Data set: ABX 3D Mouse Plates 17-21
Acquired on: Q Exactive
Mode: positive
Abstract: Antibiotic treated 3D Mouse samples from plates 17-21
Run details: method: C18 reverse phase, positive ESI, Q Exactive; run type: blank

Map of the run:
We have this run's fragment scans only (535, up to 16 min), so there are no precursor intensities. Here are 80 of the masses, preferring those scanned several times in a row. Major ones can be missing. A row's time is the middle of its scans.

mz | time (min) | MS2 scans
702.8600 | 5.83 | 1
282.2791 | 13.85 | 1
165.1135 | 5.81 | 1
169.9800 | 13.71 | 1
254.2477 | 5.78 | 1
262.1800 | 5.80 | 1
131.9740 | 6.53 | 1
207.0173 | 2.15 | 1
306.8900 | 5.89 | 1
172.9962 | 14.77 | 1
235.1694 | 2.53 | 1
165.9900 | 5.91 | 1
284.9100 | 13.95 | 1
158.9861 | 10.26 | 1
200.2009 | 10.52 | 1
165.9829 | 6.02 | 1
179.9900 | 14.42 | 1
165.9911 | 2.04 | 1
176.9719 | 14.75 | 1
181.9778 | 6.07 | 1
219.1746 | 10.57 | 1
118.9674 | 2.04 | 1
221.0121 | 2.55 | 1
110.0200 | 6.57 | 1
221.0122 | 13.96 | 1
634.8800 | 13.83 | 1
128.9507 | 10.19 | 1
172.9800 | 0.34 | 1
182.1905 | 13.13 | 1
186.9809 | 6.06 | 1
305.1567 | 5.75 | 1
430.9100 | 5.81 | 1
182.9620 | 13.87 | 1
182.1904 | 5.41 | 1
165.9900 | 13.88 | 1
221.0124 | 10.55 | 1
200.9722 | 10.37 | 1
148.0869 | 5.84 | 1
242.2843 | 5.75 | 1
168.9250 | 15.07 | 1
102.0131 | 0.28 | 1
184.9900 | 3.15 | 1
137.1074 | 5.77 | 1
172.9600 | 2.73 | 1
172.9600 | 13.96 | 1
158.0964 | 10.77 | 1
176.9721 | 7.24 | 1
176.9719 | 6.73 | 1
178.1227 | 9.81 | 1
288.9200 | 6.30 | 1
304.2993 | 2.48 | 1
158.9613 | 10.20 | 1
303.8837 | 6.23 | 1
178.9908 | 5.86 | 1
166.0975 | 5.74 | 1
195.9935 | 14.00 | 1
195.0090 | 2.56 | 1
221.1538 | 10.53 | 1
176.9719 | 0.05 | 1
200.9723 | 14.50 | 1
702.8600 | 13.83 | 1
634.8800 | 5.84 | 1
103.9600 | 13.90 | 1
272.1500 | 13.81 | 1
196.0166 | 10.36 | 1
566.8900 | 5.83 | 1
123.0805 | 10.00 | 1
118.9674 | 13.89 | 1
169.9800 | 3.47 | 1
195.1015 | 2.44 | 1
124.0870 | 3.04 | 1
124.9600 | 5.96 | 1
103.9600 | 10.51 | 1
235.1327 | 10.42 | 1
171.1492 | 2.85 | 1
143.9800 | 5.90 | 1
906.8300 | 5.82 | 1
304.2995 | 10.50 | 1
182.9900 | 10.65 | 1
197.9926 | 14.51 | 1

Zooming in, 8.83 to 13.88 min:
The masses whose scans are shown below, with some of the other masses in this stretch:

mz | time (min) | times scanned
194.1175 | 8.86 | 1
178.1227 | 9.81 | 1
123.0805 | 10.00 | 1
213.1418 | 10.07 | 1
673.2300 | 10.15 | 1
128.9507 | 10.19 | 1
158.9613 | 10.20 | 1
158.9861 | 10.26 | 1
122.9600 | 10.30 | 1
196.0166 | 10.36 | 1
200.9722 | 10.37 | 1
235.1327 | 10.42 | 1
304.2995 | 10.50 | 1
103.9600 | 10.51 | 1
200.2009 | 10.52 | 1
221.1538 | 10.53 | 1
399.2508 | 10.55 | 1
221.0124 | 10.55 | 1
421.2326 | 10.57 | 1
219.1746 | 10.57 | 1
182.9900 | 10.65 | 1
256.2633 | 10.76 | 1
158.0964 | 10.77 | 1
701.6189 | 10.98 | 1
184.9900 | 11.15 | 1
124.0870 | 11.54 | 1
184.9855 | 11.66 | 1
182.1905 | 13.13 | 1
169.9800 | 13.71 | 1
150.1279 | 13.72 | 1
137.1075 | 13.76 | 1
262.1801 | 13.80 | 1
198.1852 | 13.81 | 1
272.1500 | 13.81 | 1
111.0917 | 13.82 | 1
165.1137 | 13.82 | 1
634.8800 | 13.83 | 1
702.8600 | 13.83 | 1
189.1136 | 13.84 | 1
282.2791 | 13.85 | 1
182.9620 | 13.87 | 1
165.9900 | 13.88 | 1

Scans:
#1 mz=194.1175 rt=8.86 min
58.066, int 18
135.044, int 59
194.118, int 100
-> Likely formula C11H15NO2 ([M+H]+, ion C11H16NO2+).
Peak assignments:
58.066 C3H8N+ (C8H8O2 lost)
135.044 C8H7O2+ (C3H9N lost)
194.118 precursor
Structure candidates for C11H15NO2 [M+H]+, most likely first:
1,3-Benzodioxolylbutanamine, CCC(N)Cc1ccc2c(c1)OCO2: 25%
3-[[ethyl(methyl)amino]methyl]benzoic acid, CCN(C)Cc1cccc(C(=O)O)c1: 4%
something else: 71%

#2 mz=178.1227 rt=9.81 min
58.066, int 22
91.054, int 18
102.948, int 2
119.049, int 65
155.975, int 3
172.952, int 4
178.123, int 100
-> The ion is C11H16NO+.
Peak assignments:
58.066 C3H8N+ (C8H8O lost)
91.054 C7H7+ (C4H9NO lost)
119.049 C8H7O+ (C3H9N lost)
178.123 precursor
Structure candidates for C11H16NO [M]+, most likely first:
(3-formylphenyl)methyl-trimethylazanium, C[N+](C)(C)Cc1cccc(C=O)c1: 18%
(2-formylphenyl)methyl-trimethylazanium, C[N+](C)(C)Cc1ccccc1C=O: 18%
trimethyl(phenacyl)azanium, C[N+](C)(C)CC(=O)c1ccccc1: 16%
(4-formylphenyl)methyl-trimethylazanium, C[N+](C)(C)Cc1ccc(C=O)cc1: 4%
something else: 44%

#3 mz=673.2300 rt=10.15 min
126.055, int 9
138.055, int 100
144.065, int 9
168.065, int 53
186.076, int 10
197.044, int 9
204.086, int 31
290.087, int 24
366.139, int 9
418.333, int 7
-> The ion is C25H41N2O19+.
Peak assignments:
126.055 C6H8NO2+
138.055 C7H8NO2+
144.065 C6H10NO3+
168.065 C8H10NO3+
186.076 C8H12NO4+
197.044 C9H9O5+
204.086 C8H14NO5+
290.087 C11H16NO8+
366.139 C14H24NO10+
Structure candidates for C25H42N2O20 [M+H-H2O]+, most likely first:
beta-Neup5Gc-(2->6)-Galp-(1->4)-GlcpNAc, CC(=O)NC1C(O)OC(CO)C(OC2OC(COC3(C(=O)O)CC(O)C(NC(=O)CO)C(C(O)C(O)CO)O3)C(O)C(O)C2O)C1O: 9%
alpha-Neup5Gc-(2->3)-Galp-(1->4)-GlcNAcp, CC(=O)NC1C(O)OC(CO)C(OC2OC(CO)C(O)C(OC3(C(=O)O)CC(O)C(NC(=O)CO)C(C(O)C(O)CO)O3)C2O)C1O: 4%
something else: 87%

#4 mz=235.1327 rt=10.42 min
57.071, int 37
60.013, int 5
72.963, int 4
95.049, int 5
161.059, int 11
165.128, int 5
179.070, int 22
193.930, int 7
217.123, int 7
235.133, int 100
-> The ion is C14H19O3+.
Peak assignments:
57.071 C4H9+ (C10H10O3 lost)
95.049 C6H7O+ (C8H12O2 lost)
161.059 C10H9O2+ (C4H10O lost)
179.070 C10H11O3+ (C4H8 lost)
217.123 C14H17O2+ (H2O lost)
235.133 precursor

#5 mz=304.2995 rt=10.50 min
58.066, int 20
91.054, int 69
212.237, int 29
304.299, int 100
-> [M]+ of C21H38N: Benzododecinium, CCCCCCCCCCCC[N+](C)(C)Cc1ccccc1, or an isomer much like it. Class: Benzene and substituted derivatives.
Peak assignments:
58.066 C3H8N+
91.054 C7H7+
212.237 C14H30N+ (C7H8 lost)
304.299 precursor
Structure candidates for C21H38N [M]+, most likely first:
Benzododecinium, CCCCCCCCCCCC[N+](C)(C)Cc1ccccc1: 48%
something else: 52%

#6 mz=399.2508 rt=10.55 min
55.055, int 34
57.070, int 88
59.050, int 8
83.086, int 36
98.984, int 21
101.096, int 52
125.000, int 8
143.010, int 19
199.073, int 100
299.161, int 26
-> [M+H]+ of C18H39O7P: Tri(butoxyethyl)phosphate, CCCCOCCOP(=O)(OCCOCCCC)OCCOCCCC, or an isomer much like it. Class: Organic phosphoric acids and derivatives.
Peak assignments:
55.055 C4H7+
57.070 C4H9+
59.050 C3H7O+
83.086 C6H11+
98.984 H4O4P+
101.096 C6H13O+
125.000 C2H6O4P+
143.010 C2H8O5P+
199.073 C6H16O5P+
299.161 C12H28O6P+ (C6H12O lost)
Structure candidates for C18H39O7P [M+H]+, most likely first:
Tri(butoxyethyl)phosphate, CCCCOCCOP(=O)(OCCOCCCC)OCCOCCCC: 48%
something else: 52%

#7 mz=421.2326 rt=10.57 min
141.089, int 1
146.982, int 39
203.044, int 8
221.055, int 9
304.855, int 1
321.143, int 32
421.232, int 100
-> Comes out with scan 6, and together they fit one molecule, C18H39O7P, as [M+H]+ there and [M+Na]+ here. So this ion is probably C18H39NaO7P+.
Peak assignments:
146.982 C2H5NaO4P+
203.044 C6H13NaO4P+
221.055 C6H15NaO5P+
321.143 C12H27NaO6P+ (C6H12O lost)
421.232 precursor
Structure candidates for C18H39O7P [M+Na]+, most likely first:
Tri(butoxyethyl)phosphate, CCCCOCCOP(=O)(OCCOCCCC)OCCOCCCC: 10%
something else: 90%

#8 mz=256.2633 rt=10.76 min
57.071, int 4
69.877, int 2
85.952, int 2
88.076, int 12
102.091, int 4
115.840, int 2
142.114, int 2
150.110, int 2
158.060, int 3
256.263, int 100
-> Likely formula C16H33NO ([M+H]+, ion C16H34NO+).
Peak assignments:
57.071 C4H9+ (C12H25NO lost)
88.076 C4H10NO+ (C12H24 lost)
102.091 C5H12NO+ (C11H22 lost)
256.263 precursor
Structure candidates for C16H33NO [M+H]+, most likely first:
4-Dodecylmorpholine, CCCCCCCCCCCCN1CCOCC1: 36%
Palmitamide, CCCCCCCCCCCCCCCC(N)=O: 15%
something else: 49%

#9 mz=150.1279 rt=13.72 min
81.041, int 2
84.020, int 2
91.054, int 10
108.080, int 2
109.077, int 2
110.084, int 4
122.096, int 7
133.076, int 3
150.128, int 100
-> The ion is C10H16N+.
Peak assignments:
91.054 C7H7+ (C3H9N lost)
108.080 C7H10N+ (C3H6 lost)
122.096 C8H12N+ (C2H4 lost)
150.128 precursor

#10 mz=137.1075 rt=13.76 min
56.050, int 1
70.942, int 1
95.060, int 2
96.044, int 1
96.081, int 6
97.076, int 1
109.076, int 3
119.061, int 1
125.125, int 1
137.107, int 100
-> The ion is C8H13N2+.
Peak assignments:
56.050 C3H6N+ (C5H7N lost)
95.060 C5H7N2+ (C3H6 lost)
96.081 C6H10N+ (C2H3N lost)
97.076 C5H9N2+ (C3H4 lost)
109.076 C6H9N2+ (C2H4 lost)
137.107 precursor

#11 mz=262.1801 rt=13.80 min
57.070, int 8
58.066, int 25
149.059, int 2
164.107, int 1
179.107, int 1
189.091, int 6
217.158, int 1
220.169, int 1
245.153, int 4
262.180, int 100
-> The ion is C16H24NO2+.
Peak assignments:
57.070 C4H9+
58.066 C3H8N+
149.059 C9H9O2+ (C7H15N lost)
189.091 C12H13O2+ (C4H11N lost)
245.153 C16H21O2+ (NH3 lost)
262.180 precursor

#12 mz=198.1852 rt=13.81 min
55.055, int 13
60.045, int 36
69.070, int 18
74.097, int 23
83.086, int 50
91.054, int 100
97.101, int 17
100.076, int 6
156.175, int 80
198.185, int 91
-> Likely formula C12H23NO ([M+H]+, ion C12H24NO+).
Peak assignments:
55.055 C4H7+ (C8H17NO lost)
60.045 C2H6NO+ (C10H18 lost)
69.070 C5H9+ (C7H15NO lost)
74.097 C4H12N+ (C8H12O lost)
83.086 C6H11+ (C6H13NO lost)
91.054 C7H7+
97.101 C7H13+ (C5H11NO lost)
100.076 C5H10NO+ (C7H14 lost)
156.175 C10H22N+ (C2H2O lost)
198.185 precursor

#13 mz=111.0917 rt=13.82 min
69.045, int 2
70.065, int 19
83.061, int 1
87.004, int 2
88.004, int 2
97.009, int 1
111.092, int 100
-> The ion is C6H11N2+.
Peak assignments:
69.045 C3H5N2+ (C3H6 lost)
70.065 C4H8N+ (C2H3N lost)
83.061 C4H7N2+ (C2H4 lost)
111.092 precursor

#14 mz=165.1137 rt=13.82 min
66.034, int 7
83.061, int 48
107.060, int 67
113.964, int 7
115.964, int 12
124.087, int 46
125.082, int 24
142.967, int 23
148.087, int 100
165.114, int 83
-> The ion is C8H13N4+.
Peak assignments:
66.034 C4H4N+ (C4H9N3 lost)
83.061 C4H7N2+ (C4H6N2 lost)
107.060 C6H7N2+ (C2H6N2 lost)
124.087 C6H10N3+ (C2H3N lost)
125.082 C5H9N4+ (C3H4 lost)
148.087 C8H10N3+ (NH3 lost)
165.114 precursor

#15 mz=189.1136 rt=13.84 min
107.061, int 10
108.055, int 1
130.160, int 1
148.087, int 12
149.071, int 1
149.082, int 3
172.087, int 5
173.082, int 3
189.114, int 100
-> The ion is C10H13N4+.
Peak assignments:
107.061 C6H7N2+ (C4H6N2 lost)
108.055 C5H6N3+ (C5H7N lost)
148.087 C8H10N3+ (C2H3N lost)
149.082 C7H9N4+ (C3H4 lost)
172.087 C10H10N3+ (NH3 lost)
173.082 C9H9N4+ (CH4 lost)
189.114 precursor

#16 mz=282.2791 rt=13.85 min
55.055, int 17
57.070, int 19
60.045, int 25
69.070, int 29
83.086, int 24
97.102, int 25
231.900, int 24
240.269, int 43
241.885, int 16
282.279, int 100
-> The ion is C18H36NO+.
Peak assignments:
55.055 C4H7+
57.070 C4H9+
60.045 C2H6NO+
69.070 C5H9+
83.086 C6H11+ (C12H25NO lost)
97.102 C7H13+ (C11H23NO lost)
240.269 C16H34N+ (C2H2O lost)
282.279 precursor
Structure candidates, most likely first:
CCCCCCC=CCCCCCCCCNC(C)=O as [M+H]+ (in silico): 9%
N-[(2S,3R)-3-hydroxyhexadecan-2-yl]acetamide, CCCCCCCCCCCCCC(O)C(C)NC(C)=O as [M+H-H2O]+: 3%
something else: 88%

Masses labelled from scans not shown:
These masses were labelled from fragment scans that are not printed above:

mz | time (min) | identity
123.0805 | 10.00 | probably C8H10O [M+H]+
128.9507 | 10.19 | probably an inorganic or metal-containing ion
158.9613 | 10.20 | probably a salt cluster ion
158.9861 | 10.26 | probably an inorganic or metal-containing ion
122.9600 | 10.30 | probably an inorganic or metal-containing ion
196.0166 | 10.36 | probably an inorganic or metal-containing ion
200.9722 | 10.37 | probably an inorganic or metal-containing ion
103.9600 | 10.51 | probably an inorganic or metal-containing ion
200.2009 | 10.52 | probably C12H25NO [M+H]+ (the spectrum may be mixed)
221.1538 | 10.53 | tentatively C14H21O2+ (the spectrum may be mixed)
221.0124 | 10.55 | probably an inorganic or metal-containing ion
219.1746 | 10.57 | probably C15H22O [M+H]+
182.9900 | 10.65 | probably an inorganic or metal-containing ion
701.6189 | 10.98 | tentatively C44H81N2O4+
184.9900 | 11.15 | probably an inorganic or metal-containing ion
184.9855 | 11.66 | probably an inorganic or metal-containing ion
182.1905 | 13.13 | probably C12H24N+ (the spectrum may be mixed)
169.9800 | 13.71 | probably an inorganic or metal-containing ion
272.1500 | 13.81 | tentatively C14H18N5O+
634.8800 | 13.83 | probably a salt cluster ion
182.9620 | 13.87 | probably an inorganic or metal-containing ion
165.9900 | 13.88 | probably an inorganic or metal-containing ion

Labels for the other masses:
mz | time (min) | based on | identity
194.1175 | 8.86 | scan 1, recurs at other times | probably C11H15NO2 [M+H]+ (perhaps background, or a peak's tail)
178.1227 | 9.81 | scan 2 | C11H16NO+
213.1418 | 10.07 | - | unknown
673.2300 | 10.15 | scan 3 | C25H41N2O19+
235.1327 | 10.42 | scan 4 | C14H19O3+
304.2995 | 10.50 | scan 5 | Benzododecinium or an isomer, C21H38N [M]+, usually a lab contaminant
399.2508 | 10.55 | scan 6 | Tri(butoxyethyl)phosphate or an isomer, C18H39O7P [M+H]+, usually a lab contaminant
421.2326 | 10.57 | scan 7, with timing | probably [M+Na]+ of the molecule that gives 399.2508 (Tri(butoxyethyl)phosphate or an isomer), usually a lab contaminant
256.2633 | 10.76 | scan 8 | probably C16H33NO [M+H]+
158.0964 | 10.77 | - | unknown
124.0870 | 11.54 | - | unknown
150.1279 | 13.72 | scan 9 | C10H16N+
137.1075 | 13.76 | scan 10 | C8H13N2+
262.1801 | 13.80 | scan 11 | C16H24NO2+
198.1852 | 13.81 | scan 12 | probably C12H23NO [M+H]+
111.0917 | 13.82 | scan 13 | C6H11N2+
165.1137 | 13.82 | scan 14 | C8H13N4+
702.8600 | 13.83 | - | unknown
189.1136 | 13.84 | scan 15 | C10H13N4+
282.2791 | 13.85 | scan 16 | C18H36NO+

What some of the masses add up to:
- At 10.55 min, 2 masses probably come from one molecule, Tri(butoxyethyl)phosphate or an isomer (C18H39O7P), usually a lab contaminant: 399.2508 [M+H]+ and 421.2326 [M+Na]+.